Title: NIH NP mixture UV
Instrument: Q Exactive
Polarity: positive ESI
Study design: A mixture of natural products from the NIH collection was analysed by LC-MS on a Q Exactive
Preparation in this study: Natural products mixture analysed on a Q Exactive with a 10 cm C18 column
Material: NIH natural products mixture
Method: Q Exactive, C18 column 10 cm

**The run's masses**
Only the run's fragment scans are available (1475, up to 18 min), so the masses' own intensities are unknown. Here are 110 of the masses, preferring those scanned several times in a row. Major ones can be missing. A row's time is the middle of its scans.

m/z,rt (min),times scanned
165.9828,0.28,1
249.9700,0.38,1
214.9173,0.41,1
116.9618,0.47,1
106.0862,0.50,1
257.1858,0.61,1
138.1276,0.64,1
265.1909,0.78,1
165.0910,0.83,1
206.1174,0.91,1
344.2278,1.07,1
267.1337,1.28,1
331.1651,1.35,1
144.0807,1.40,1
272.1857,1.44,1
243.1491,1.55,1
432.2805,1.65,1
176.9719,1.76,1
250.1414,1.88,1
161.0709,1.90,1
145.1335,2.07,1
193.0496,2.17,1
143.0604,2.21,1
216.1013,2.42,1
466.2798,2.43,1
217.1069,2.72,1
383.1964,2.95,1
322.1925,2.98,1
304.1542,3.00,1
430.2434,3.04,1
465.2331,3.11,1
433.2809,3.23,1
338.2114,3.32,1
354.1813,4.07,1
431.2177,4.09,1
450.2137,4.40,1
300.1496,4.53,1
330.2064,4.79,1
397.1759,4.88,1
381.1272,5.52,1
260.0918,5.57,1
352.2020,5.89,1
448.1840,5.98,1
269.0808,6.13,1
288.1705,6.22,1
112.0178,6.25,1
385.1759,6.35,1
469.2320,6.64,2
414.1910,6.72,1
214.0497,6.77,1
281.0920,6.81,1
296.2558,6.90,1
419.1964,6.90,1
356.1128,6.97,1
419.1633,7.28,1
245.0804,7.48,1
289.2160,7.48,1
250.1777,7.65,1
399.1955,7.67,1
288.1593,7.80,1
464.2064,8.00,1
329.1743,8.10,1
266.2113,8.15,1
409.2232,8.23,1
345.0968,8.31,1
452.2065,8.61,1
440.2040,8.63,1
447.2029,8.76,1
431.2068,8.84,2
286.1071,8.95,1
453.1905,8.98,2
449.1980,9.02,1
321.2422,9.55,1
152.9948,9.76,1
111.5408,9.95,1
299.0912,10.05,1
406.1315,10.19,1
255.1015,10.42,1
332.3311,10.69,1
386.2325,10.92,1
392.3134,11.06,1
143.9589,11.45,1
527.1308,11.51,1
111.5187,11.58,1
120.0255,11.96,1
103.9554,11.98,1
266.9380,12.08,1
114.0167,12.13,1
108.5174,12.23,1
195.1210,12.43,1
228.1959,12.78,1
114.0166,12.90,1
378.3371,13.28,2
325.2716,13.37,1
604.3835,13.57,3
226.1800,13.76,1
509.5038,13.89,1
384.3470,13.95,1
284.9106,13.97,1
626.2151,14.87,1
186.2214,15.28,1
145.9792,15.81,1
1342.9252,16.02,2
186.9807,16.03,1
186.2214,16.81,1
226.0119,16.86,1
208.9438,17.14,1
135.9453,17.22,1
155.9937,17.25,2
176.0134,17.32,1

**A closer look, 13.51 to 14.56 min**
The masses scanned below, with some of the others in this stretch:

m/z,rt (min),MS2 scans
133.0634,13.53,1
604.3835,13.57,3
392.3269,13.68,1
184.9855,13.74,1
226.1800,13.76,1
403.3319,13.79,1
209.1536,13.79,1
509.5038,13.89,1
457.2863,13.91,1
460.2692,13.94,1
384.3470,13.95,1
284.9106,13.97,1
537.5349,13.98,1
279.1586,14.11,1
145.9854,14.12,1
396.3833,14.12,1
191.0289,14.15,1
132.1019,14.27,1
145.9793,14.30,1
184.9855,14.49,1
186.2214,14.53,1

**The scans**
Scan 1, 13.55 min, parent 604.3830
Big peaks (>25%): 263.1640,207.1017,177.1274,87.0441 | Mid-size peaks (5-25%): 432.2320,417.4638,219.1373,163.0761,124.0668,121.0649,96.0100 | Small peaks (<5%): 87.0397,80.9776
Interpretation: Tentatively Cc1cc(CCC(=O)OCCOCCOCCOC(=O)CCc2cc(C)c(O)c(C(C)(C)C)c2)cc(C(C)(C)C)c1O (C34H50O8, [M+NH4]+). (p = 0.61). Class: Benzene and substituted derivatives.
Peaks: 87.0441 = C4H7O2+; 121.0649 = C8H9O+; 163.0761 = C10H11O2+; 177.1274 = C12H17O+; 207.1017 = C12H15O3+; 219.1373 = C14H19O2+; 263.1640 = C16H23O3+
Structure candidates for C34H50O8 [M+NH4]+, most likely first: 0.61 Cc1cc(CCC(=O)OCCOCCOCCOC(=O)CCc2cc(C)c(O)c(C(C)(C)C)c2)cc(C(C)(C)C)c1O; 0.39 something else

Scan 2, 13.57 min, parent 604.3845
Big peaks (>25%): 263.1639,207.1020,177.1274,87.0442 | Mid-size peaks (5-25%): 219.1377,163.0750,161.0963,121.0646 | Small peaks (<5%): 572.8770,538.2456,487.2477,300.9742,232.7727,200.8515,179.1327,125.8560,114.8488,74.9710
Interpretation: Tentatively Cc1cc(CCC(=O)OCCOCCOCCOC(=O)CCc2cc(C)c(O)c(C(C)(C)C)c2)cc(C(C)(C)C)c1O (C34H50O8, [M+NH4]+). (p = 0.62).
Peaks: 87.0442 = C4H7O2+; 121.0646 = C8H9O+; 161.0963 = C11H13O+; 163.0750 = C10H11O2+; 177.1274 = C12H17O+; 207.1020 = C12H15O3+; 219.1377 = C14H19O2+; 263.1639 = C16H23O3+
Structure candidates for C34H50O8 [M+NH4]+, most likely first: 0.62 Cc1cc(CCC(=O)OCCOCCOCCOC(=O)CCc2cc(C)c(O)c(C(C)(C)C)c2)cc(C(C)(C)C)c1O; 0.38 something else

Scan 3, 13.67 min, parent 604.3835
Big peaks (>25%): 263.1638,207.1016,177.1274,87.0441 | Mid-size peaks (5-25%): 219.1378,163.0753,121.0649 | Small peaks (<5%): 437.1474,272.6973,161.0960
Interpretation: Tentatively Cc1cc(CCC(=O)OCCOCCOCCOC(=O)CCc2cc(C)c(O)c(C(C)(C)C)c2)cc(C(C)(C)C)c1O (C34H50O8, [M+NH4]+). (p = 0.63). Class: Benzene and substituted derivatives.
Peaks: 87.0441 = C4H7O2+; 121.0649 = C8H9O+; 161.0960 = C11H13O+; 163.0753 = C10H11O2+; 177.1274 = C12H17O+; 207.1016 = C12H15O3+; 219.1378 = C14H19O2+; 263.1638 = C16H23O3+
Structure candidates for C34H50O8 [M+NH4]+, most likely first: 0.63 Cc1cc(CCC(=O)OCCOCCOCCOC(=O)CCc2cc(C)c(O)c(C(C)(C)C)c2)cc(C(C)(C)C)c1O; 0.37 something else

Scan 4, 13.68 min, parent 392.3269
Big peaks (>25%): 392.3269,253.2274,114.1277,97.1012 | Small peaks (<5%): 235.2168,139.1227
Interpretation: Ion formula C23H42N3O2+; adduct and structure open. (p = 0.99).
Peaks: 97.1012 = C7H13+; 114.1277 = C7H16N+; 253.2274 = C15H29N2O+ (C8H13NO lost); 392.3269 = precursor

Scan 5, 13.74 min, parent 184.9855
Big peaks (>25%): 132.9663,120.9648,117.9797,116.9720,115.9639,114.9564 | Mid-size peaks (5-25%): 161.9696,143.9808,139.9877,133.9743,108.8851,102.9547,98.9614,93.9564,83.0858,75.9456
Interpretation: Reads as inorganic or metal-containing ion. (p = 0.80)

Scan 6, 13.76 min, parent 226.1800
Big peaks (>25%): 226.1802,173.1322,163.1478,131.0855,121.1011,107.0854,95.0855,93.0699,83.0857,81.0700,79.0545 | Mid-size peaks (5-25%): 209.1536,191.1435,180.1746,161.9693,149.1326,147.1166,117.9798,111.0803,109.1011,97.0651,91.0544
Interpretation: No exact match. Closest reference: Brassylic acid, O=C(O)CCCCCCCCCCCC(=O)O ([M+H-H2O]+ 227.1642), shifted by -0.9840 (+HN -O). Ion formula C13H24NO2+. Most simply O replaced by NH (such as acid to amide), position undetermined. The formula is firmer than the structure.
Peaks: 79.0545 = C6H7+ (C7H17NO2 lost); 81.0700 = C6H9+ (C7H15NO2 lost); 83.0857 = C6H11+ (C7H13NO2 lost); 91.0544 = C7H7+; 93.0699 = C7H9+ (C6H15NO2 lost); 95.0855 = C7H11+ (C6H13NO2 lost); 97.0651 = C6H9O+ (C7H15NO lost); 107.0854 = C8H11+ (C5H13NO2 lost); 109.1011 = C8H13+ (C5H11NO2 lost); 111.0803 = C7H11O+ (C6H13NO lost); 121.1011 = C9H13+ (C4H11NO2 lost); 131.0855 = C10H11+; 147.1166 = C11H15+; 149.1326 = C11H17+ (C2H7NO2 lost); 163.1478 = C12H19+ (CH5NO2 lost); 173.1322 = C13H17+ (2 H2O + NH3 lost); 180.1746 = C12H22N+ (CH2O2 lost); 191.1435 = C13H19O+ (H2O + NH3 lost); 209.1536 = C13H21O2+ (NH3 lost); 226.1802 = precursor

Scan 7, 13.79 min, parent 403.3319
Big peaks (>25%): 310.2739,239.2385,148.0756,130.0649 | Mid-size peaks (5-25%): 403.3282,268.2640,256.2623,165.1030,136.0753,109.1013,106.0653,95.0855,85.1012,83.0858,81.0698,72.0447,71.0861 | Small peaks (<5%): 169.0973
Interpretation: Ion formula probably C25H43N2O2+. (p = 0.77).
Peaks: 71.0861 = C5H11+; 72.0447 = C3H6NO+; 81.0698 = C6H9+; 83.0858 = C6H11+; 85.1012 = C6H13+; 95.0855 = C7H11+; 106.0653 = C7H8N+; 109.1013 = C8H13+; 130.0649 = C9H8N+; 136.0753 = C8H10NO+; 148.0756 = C9H10NO+; 165.1030 = C9H13N2O+; 169.0973 = C8H13N2O2+; 268.2640 = C17H34NO+ (C8H9NO lost); 310.2739 = C19H36NO2+ (C6H7N lost); 403.3282 = precursor

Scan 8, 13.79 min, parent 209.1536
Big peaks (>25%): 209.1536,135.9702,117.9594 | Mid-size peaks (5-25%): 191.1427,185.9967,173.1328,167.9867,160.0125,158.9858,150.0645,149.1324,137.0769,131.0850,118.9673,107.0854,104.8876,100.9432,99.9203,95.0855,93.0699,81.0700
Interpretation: Ion formula probably C13H21O2+. Much of the strong signal is not assigned to this ion.

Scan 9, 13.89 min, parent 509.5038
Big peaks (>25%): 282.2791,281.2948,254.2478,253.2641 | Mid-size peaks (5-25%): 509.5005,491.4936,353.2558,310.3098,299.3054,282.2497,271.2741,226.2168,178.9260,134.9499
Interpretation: Ion C32H65N2O2+, likely [M+H]+ of C32H64N2O2; structure open. (p = 0.92). Class: Fatty Acyls.
Peaks: 226.2168 = C14H28NO+; 253.2641 = C16H33N2+; 254.2478 = C16H32NO+; 271.2741 = C16H35N2O+; 281.2948 = C18H37N2+; 282.2791 = C18H36NO+; 299.3054 = C18H39N2O+; 310.3098 = C20H40NO+ (C12H25NO lost); 491.4936 = C32H63N2O+ (H2O lost); 509.5005 = precursor
Structure candidates for C32H64N2O2 [M+H]+, most likely first: 0.50 N-[2-(tetradecanoylamino)ethyl]hexadecanamide, CCCCCCCCCCCCCCCC(=O)NCCNC(=O)CCCCCCCCCCCCC; 0.50 something else

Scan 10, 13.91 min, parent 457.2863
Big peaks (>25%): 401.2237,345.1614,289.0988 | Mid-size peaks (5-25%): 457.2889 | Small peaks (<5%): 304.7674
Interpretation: Ion C28H42O3P+, likely [M+H]+ of C28H41O3P; structure open. (p = 0.71).
Peaks: 289.0988 = C16H18O3P+ (C12H24 lost); 345.1614 = C20H26O3P+ (C8H16 lost); 401.2237 = C24H34O3P+ (C4H8 lost); 457.2889 = precursor
Structure candidates for C28H41O3P [M+H]+, most likely first: 0.27 CC(C)(C)c1cc(C(C)(C)C)c2op(O)oc3c(C(C)(C)C)cc(C(C)(C)C)cc3c2c1; 0.73 something else

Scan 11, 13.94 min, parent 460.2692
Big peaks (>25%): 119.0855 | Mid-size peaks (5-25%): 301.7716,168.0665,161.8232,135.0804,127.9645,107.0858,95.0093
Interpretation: Ranked ion formulas (unconfirmed): C26H38NO6+, score 0.47.

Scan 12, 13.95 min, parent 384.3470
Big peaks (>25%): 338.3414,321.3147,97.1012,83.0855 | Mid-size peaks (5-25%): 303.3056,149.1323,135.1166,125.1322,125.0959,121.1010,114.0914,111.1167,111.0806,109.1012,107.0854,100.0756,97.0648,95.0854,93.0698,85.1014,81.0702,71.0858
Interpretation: Ion C23H46NO3+, likely [M+H]+ of C23H45NO3; structure open. (p = 0.96).
Peaks: 71.0858 = C5H11+; 81.0702 = C6H9+; 83.0855 = C6H11+; 85.1014 = C6H13+; 93.0698 = C7H9+; 95.0854 = C7H11+; 97.0648 = C6H9O+; 97.1012 = C7H13+; 100.0756 = C5H10NO+; 107.0854 = C8H11+; 109.1012 = C8H13+; 111.0806 = C7H11O+; 111.1167 = C8H15+; 114.0914 = C6H12NO+; 121.1010 = C9H13+; 125.0959 = C8H13O+; 125.1322 = C9H17+; 135.1166 = C10H15+; 149.1323 = C11H17+; 321.3147 = C22H41O+ (CH5NO2 lost); 338.3414 = C22H44NO+ (CH2O2 lost)
Structure candidates for C23H45NO3 [M+H]+, most likely first: 0.14 23-amino-23-oxotricosanoic acid, NC(=O)CCCCCCCCCCCCCCCCCCCCCC(=O)O; 0.86 something else

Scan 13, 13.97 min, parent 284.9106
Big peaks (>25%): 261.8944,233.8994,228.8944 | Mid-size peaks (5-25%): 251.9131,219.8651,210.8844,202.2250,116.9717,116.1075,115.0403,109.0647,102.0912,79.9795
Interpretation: Reads as inorganic or metal-containing ion. (p = 0.65)

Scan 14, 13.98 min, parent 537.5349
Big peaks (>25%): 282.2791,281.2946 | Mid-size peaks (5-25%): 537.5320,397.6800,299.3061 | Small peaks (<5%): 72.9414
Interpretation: [M+H]+ of C34H68N2O2; a weak lead is N-[2-(hexadecanoylamino)ethyl]hexadecanamide, CCCCCCCCCCCCCCCC(=O)NCCNC(=O)CCCCCCCCCCCCCCC or something close to it. (p = 0.51). Class: Fatty Acyls.
Peaks: 281.2946 = C18H37N2+; 282.2791 = C18H36NO+; 299.3061 = C18H39N2O+; 537.5320 = precursor
Structure candidates for C34H68N2O2 [M+H]+, most likely first: 0.42 N-[2-(hexadecanoylamino)ethyl]hexadecanamide, CCCCCCCCCCCCCCCC(=O)NCCNC(=O)CCCCCCCCCCCCCCC; 0.04 2-hexyl-N-[2-(2-hexyldecanoylamino)ethyl]decanamide, CCCCCCCCC(CCCCCC)C(=O)NCCNC(=O)C(CCCCCC)CCCCCCCC; 0.54 something else

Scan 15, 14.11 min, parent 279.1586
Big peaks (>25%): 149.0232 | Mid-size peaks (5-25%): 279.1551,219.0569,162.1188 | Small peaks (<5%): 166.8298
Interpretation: Ion C16H23O4+, likely [M+H]+ of C16H22O4; structure open. (p = 0.78).
Peaks: 149.0232 = C8H5O3+ (C8H18O lost)
Structure candidates for C16H22O4 [M+H]+, most likely first: 0.27 Dibutyl phthalate, CCCCOC(=O)c1ccccc1C(=O)OCCCC; 0.04 Diisobutyl phthalate, CC(C)COC(=O)c1ccccc1C(=O)OCC(C)C; 0.04 Octyl hydrogen phthalate, CCCCCCCCOC(=O)c1ccccc1C(=O)O; 0.65 something else

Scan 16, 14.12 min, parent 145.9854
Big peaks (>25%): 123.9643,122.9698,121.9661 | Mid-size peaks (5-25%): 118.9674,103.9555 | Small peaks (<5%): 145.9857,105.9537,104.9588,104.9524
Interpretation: Reads as inorganic or metal-containing ion. (p = 0.80)

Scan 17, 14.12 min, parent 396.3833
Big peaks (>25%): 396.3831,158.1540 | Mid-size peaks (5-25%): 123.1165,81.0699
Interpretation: Ion C25H50NO2+, likely [M+H]+ of C25H49NO2; structure open. (p = 0.74).
Peaks: 81.0699 = C6H9+; 123.1165 = C9H15+; 158.1540 = C9H20NO+; 396.3831 = precursor
Structure candidates for C25H49NO2 [M+H]+, most likely first: 0.22 2-hexyl-N-methyl-N-(8-oxooctyl)decanamide, CCCCCCCCC(CCCCCC)C(=O)N(C)CCCCCCCC=O; 0.05 (2,2,6,6-tetramethylpiperidin-4-yl) hexadecanoate, CCCCCCCCCCCCCCCC(=O)OC1CC(C)(C)NC(C)(C)C1; 0.04 N-ethyl-N-(7-oxo-6-propyltridecyl)heptanamide, CCCCCCC(=O)C(CCC)CCCCCN(CC)C(=O)CCCCCC; 0.69 something else

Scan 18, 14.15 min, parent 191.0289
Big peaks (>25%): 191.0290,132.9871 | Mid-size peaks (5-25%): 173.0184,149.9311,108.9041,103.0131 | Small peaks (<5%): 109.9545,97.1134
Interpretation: Reads as inorganic or metal-containing ion. (p = 0.80)

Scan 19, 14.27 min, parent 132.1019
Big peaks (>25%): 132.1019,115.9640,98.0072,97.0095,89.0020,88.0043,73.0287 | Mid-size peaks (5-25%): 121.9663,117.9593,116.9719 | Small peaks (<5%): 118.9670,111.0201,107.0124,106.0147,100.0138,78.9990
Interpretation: Ion formula C6H14NO2+; adduct and structure open. Much of the strong signal is not assigned to this ion.

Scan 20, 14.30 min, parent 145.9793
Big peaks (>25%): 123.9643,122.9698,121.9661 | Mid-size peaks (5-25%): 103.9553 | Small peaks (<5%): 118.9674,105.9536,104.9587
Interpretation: Reads as inorganic or metal-containing ion. (p = 0.80)

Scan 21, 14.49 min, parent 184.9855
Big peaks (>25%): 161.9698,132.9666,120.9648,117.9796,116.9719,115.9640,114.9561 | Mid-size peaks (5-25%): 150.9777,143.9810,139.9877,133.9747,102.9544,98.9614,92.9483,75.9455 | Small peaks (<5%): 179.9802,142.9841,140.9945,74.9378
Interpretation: Reads as inorganic or metal-containing ion. (p = 0.80)

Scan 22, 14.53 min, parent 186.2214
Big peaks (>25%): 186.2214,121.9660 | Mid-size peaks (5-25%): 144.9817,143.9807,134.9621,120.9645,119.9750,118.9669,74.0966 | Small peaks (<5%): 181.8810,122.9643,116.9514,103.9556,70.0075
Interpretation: Ion formula probably C12H28N+.

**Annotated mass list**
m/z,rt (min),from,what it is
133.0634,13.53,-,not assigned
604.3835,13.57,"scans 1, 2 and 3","tentatively Cc1cc(CCC(=O)OCCOCCOCCOC(=O)CCc2cc(C)c(O)c(C(C)(C)C)c2)cc(C(C)(C)C)c1O, C34H50O8 [M+NH4]+, usually a lab contaminant"
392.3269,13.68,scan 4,C23H42N3O2+
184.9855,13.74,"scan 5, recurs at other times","probably an inorganic or metal-containing ion (perhaps background, or a peak's tail)"
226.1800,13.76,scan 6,C13H24NO2+
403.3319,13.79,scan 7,tentatively C25H43N2O2+
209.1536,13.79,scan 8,tentatively C13H21O2+ (the spectrum may be mixed)
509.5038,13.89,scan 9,probably C32H64N2O2 [M+H]+
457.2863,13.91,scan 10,probably C28H41O3P [M+H]+
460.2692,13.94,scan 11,not assigned
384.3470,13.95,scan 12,probably C23H45NO3 [M+H]+
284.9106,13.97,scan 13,probably an inorganic or metal-containing ion
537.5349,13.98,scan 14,"tentatively N-[2-(hexadecanoylamino)ethyl]hexadecanamide or an isomer, C34H68N2O2 [M+H]+, usually a lab contaminant"
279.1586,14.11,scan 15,probably C16H22O4 [M+H]+
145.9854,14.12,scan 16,probably an inorganic or metal-containing ion
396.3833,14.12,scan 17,probably C25H49NO2 [M+H]+
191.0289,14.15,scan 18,probably an inorganic or metal-containing ion
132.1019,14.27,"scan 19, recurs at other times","probably C6H14NO2+ (the spectrum may be mixed) (perhaps background, or a peak's tail)"
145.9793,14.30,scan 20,probably an inorganic or metal-containing ion
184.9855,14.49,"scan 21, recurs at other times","probably an inorganic or metal-containing ion (perhaps background, or a peak's tail)"
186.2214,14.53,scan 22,tentatively C12H28N+